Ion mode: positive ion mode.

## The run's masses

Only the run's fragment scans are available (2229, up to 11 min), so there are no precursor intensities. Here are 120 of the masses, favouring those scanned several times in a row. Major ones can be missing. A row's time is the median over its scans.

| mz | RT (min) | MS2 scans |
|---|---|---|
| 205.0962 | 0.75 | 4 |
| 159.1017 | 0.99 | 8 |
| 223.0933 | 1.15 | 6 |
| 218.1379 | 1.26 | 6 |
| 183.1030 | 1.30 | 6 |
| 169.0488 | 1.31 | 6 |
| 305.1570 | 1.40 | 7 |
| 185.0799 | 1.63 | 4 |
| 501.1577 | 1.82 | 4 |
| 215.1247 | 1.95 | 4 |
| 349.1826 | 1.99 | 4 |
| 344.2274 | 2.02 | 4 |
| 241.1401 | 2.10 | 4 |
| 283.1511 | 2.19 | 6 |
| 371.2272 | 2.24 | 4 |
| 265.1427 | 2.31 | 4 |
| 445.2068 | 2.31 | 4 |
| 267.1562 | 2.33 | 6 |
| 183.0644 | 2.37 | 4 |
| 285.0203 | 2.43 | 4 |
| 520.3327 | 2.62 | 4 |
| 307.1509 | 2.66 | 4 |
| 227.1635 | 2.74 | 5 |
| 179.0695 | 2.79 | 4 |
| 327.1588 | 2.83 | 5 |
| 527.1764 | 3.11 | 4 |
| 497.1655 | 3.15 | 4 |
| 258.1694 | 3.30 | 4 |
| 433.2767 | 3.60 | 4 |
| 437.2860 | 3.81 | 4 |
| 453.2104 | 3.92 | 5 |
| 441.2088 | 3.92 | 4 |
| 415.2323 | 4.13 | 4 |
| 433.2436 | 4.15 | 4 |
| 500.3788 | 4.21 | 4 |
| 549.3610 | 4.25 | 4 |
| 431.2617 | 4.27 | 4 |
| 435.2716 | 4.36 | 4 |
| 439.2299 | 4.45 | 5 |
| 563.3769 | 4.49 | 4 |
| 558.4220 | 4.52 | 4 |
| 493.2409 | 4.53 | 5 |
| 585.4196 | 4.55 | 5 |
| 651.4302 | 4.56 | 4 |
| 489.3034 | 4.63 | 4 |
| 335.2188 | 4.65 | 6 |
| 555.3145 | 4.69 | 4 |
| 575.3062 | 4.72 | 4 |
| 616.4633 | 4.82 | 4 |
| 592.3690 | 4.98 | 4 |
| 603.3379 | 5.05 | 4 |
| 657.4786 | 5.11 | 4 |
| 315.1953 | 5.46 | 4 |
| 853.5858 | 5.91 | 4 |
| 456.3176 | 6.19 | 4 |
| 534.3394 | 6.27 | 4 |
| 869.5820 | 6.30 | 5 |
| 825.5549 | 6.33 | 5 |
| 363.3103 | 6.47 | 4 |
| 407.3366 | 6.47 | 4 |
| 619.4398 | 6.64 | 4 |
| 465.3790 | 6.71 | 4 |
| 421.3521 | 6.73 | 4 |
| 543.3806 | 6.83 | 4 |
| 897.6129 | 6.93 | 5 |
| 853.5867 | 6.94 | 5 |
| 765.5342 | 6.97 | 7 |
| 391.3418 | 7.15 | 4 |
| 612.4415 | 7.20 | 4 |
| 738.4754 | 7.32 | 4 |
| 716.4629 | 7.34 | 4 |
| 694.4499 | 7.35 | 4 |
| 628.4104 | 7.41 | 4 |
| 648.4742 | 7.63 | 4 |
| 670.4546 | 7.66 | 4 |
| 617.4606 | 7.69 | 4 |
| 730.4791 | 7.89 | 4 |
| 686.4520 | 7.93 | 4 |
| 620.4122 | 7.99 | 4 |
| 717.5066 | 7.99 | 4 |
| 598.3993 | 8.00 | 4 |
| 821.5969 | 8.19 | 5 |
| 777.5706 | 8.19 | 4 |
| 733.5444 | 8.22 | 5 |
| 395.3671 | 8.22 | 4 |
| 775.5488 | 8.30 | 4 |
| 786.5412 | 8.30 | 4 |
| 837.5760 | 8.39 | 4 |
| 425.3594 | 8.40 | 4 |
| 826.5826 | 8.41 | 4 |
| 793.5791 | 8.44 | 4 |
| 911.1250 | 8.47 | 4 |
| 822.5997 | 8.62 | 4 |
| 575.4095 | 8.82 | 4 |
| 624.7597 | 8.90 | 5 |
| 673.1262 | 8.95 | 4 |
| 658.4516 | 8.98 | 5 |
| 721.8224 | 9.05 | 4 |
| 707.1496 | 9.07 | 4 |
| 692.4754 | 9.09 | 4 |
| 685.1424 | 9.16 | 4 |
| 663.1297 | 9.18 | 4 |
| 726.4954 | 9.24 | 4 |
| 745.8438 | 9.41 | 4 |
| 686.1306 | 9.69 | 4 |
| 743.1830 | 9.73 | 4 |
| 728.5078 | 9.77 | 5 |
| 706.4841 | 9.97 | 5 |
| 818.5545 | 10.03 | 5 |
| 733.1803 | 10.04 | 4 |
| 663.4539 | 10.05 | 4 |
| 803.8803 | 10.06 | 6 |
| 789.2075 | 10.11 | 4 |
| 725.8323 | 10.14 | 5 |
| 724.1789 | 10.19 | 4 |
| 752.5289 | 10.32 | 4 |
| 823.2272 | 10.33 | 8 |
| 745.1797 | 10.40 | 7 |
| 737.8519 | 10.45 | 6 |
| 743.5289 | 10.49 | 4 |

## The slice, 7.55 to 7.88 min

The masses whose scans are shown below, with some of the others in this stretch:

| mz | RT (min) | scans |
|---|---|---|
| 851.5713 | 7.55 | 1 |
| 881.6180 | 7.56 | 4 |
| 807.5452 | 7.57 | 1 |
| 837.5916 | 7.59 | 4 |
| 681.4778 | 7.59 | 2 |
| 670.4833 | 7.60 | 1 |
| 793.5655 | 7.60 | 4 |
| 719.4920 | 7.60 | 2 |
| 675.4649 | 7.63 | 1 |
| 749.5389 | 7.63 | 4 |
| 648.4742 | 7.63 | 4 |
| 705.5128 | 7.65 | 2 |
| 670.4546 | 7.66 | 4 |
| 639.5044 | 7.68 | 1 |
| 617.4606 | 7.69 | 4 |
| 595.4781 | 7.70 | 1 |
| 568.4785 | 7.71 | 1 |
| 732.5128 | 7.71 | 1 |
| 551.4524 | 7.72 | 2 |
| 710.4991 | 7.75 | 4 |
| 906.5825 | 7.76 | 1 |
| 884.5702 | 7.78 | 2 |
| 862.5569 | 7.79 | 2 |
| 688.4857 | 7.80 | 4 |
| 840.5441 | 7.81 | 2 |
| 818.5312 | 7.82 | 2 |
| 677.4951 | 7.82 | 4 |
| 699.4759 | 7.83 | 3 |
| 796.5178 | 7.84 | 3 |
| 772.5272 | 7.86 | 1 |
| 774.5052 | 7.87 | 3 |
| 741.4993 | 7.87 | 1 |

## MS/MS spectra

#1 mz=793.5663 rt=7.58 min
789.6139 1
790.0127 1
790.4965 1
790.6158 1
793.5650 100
Tentative composition C40H82NaO13+. Another ion of the same compound would help confirm this.

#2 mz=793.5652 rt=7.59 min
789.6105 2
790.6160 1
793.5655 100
Tentative composition C40H82NaO13+. Another ion of the same compound would help confirm this.

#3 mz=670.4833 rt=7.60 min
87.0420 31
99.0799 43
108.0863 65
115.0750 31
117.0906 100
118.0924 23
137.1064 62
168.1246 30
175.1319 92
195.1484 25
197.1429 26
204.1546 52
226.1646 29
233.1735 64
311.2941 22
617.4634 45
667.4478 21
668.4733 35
Fragments with one fitting formula: 137.1064 C8H13N2+, 115.0750 C6H11O2+.

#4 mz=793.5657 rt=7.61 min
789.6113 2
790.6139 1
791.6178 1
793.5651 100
Tentative composition C40H82NaO13+. Another ion of the same compound would help confirm this.

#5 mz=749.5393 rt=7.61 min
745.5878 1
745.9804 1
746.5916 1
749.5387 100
Tentative composition C38H78NaO12+. Another ion of the same compound would help confirm this.

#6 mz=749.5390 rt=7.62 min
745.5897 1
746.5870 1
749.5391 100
Tentative composition C38H78NaO12+. Another ion of the same compound would help confirm this.

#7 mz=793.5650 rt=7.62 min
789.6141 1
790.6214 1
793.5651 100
Tentative composition C40H82NaO13+. Another ion of the same compound would help confirm this.

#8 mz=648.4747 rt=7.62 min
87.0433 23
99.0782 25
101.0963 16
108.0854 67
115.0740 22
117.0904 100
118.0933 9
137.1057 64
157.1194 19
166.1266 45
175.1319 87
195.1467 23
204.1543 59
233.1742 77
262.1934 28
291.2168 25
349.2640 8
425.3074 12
Fragments with one fitting formula: 101.0963 C6H13O+, 87.0433 C4H7O2+.

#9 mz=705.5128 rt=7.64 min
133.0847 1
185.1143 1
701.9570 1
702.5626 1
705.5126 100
Tentative composition C36H74NaO11+. Another ion of the same compound would help confirm this.

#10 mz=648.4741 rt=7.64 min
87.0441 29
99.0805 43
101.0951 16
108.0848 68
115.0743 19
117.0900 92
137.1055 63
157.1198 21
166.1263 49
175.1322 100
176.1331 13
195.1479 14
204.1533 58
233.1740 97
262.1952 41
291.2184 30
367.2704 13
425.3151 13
Fragments with one fitting formula: 99.0805 C6H11O+, 87.0441 C4H7O2+.

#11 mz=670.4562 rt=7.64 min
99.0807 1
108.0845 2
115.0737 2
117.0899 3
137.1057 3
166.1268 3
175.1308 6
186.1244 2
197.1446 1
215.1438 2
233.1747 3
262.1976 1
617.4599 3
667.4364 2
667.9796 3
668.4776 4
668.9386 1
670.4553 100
Fragments with one fitting formula: 99.0807 C6H11O+.

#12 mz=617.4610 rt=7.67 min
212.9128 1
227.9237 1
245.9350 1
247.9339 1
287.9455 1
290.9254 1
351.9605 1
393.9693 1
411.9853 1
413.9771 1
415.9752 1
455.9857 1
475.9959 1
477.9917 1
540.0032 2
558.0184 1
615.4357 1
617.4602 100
Tentative composition C32H66NaO9+. Another ion of the same compound would help confirm this.

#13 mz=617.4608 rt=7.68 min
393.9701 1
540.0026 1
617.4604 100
Tentative composition C32H66NaO9+. Another ion of the same compound would help confirm this.

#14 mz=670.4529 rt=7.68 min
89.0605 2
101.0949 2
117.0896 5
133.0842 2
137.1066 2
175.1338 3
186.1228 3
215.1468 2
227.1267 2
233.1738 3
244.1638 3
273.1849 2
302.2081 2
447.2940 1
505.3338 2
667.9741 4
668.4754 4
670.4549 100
Fragments with one fitting formula: 137.1066 C8H13N2+.

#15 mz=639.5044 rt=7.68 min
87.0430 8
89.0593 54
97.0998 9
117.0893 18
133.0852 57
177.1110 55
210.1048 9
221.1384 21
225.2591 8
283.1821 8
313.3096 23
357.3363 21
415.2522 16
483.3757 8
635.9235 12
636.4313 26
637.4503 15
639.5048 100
Ion C34H71O10+, likely [M+H]+ of C34H70O10; structure open. (p = 0.88).
Peak formulas, by exact mass: 639.5048: C34H71O10+ (precursor); 415.2522: C18H39O10+; 357.3363: C22H45O3+; 313.3096: C20H41O2+; 87.0430: C4H7O2+
Possible structures for C34H70O10 [M+H]+ (probability): CCCCCCCCCCCCCCCCOCCOCCOCCOCCOCCOCCOCCOCCOCCO: 0.45; something else: 0.55

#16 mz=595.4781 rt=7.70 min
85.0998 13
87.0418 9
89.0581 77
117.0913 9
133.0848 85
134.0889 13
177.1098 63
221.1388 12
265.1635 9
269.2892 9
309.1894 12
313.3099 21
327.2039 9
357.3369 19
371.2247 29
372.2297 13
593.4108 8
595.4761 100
Tentative composition C32H67O9+. A better scan would help confirm this.

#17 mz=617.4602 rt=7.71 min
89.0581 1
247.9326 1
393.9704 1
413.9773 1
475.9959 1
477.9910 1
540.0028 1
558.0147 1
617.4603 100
Composition C32H66NaO9+; not identified further. Another ion of the same compound would help confirm this.

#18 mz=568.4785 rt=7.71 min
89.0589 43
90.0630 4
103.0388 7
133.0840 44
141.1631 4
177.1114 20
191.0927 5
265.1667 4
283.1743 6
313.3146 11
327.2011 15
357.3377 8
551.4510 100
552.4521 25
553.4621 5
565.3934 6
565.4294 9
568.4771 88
Tentatively CCCCCCCCCCCCCCCCOCCOCCOCCOCCOCCOCCOCCO or a related isomer (C30H62O8, [M+NH4]+). (p = 0.63).
Peak formulas, by exact mass: 568.4771: C30H66NO8+ (precursor); 551.4510: C30H63O8+ (loss of NH3); 327.2011: C14H31O8+; 283.1743: C12H27O7+; 141.1631: C10H21+; 103.0388: C4H7O3+

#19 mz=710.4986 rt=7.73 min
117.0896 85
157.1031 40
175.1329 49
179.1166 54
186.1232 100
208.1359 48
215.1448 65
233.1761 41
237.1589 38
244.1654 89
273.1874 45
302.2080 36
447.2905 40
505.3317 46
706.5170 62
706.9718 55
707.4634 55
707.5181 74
Unknown.

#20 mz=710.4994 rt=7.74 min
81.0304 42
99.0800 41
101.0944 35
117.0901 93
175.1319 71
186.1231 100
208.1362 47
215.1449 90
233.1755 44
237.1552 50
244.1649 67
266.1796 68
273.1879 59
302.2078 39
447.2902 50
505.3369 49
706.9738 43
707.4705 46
Not annotated.

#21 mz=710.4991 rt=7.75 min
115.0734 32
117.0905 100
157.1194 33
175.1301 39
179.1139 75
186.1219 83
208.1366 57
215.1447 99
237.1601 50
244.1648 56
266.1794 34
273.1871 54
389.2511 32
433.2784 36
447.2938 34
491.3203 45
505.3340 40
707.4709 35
No annotation.

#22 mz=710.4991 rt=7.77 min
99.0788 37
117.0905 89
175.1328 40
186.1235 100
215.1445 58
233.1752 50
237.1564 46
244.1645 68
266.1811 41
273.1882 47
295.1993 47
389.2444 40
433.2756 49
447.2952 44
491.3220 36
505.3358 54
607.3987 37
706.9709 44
No annotation.

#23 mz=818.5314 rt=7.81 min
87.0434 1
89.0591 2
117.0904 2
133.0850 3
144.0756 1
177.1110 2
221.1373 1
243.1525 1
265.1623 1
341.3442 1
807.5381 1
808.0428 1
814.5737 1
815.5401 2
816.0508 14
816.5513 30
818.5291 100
Tentative composition C46H77NO9P+. A better scan would help confirm this.

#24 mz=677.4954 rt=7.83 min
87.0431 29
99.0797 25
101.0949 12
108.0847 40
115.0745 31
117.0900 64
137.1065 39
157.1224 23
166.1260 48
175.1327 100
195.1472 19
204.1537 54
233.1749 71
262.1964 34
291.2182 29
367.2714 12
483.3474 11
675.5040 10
Fragments with one fitting formula: 157.1224 C9H17O2+, 137.1065 C8H13N2+.

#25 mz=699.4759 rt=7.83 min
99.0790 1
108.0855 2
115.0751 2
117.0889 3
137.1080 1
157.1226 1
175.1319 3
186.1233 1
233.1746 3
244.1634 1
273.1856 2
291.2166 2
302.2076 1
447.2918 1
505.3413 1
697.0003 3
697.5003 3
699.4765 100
Fragments with one fitting formula: 157.1226 C9H17O2+, 115.0751 C6H11O2+.

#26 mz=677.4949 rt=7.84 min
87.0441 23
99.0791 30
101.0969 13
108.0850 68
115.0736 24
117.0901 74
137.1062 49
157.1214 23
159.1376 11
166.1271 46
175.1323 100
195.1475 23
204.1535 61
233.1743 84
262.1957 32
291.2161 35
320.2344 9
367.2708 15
Fragments with one fitting formula: 159.1376 C9H19O2+, 87.0441 C4H7O2+.

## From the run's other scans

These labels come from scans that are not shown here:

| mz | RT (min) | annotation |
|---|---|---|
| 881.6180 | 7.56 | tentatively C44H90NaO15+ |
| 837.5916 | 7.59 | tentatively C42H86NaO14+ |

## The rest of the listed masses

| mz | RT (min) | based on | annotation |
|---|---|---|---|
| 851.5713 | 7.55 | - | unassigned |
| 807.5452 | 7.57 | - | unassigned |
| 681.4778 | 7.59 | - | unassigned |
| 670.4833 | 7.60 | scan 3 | unassigned |
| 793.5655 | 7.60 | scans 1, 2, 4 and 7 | tentatively C40H82NaO13+ |
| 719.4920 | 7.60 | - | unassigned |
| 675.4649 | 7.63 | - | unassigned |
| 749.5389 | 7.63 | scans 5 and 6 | tentatively C38H78NaO12+ |
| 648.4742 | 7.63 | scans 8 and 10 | unassigned |
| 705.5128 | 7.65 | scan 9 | tentatively C36H74NaO11+ |
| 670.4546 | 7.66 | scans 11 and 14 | unassigned |
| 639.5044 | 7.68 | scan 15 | probably C34H70O10 [M+H]+ |
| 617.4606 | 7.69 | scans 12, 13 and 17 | tentatively C32H66NaO9+ |
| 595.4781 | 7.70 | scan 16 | tentatively C32H67O9+ |
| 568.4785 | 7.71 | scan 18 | tentatively CCCCCCCCCCCCCCCCOCCOCCOCCOCCOCCOCCOCCO or an isomer, C30H62O8 [M+NH4]+, usually a lab contaminant |
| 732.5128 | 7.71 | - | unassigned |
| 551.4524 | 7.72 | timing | probably [M+H]+ of the molecule that gives 568.4785 (tentatively CCCCCCCCCCCCCCCCOCCOCCOCCOCCOCCOCCOCCO or an isomer), usually a lab contaminant |
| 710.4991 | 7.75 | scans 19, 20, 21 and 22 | unassigned |
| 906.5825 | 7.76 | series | probably an ethoxylated polymer, in a series with steps of C2H4O |
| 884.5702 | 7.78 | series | probably an ethoxylated polymer, in a series with steps of C2H4O |
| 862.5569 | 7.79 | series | probably an ethoxylated polymer, in a series with steps of C2H4O |
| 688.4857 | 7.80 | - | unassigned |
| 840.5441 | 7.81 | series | probably an ethoxylated polymer, in a series with steps of C2H4O |
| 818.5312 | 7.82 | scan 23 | tentatively C46H77NO9P+, in a PEG-type series, so probably a contaminant |
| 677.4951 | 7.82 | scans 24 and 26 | unassigned |
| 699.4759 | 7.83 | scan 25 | unassigned |
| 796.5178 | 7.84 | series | probably an ethoxylated polymer, in a series with steps of C2H4O |
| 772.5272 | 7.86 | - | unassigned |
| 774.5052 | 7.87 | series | probably an ethoxylated polymer, in a series with steps of C2H4O |
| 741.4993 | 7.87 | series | probably an ethoxylated polymer, in a series with steps of C2H4O |

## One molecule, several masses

- At 7.71 min, 2 masses probably come from one molecule, tentatively CCCCCCCCCCCCCCCCOCCOCCOCCOCCOCCOCCOCCO or an isomer (C30H62O8), usually a lab contaminant: 568.4785 [M+NH4]+ and 551.4524 [M+H]+.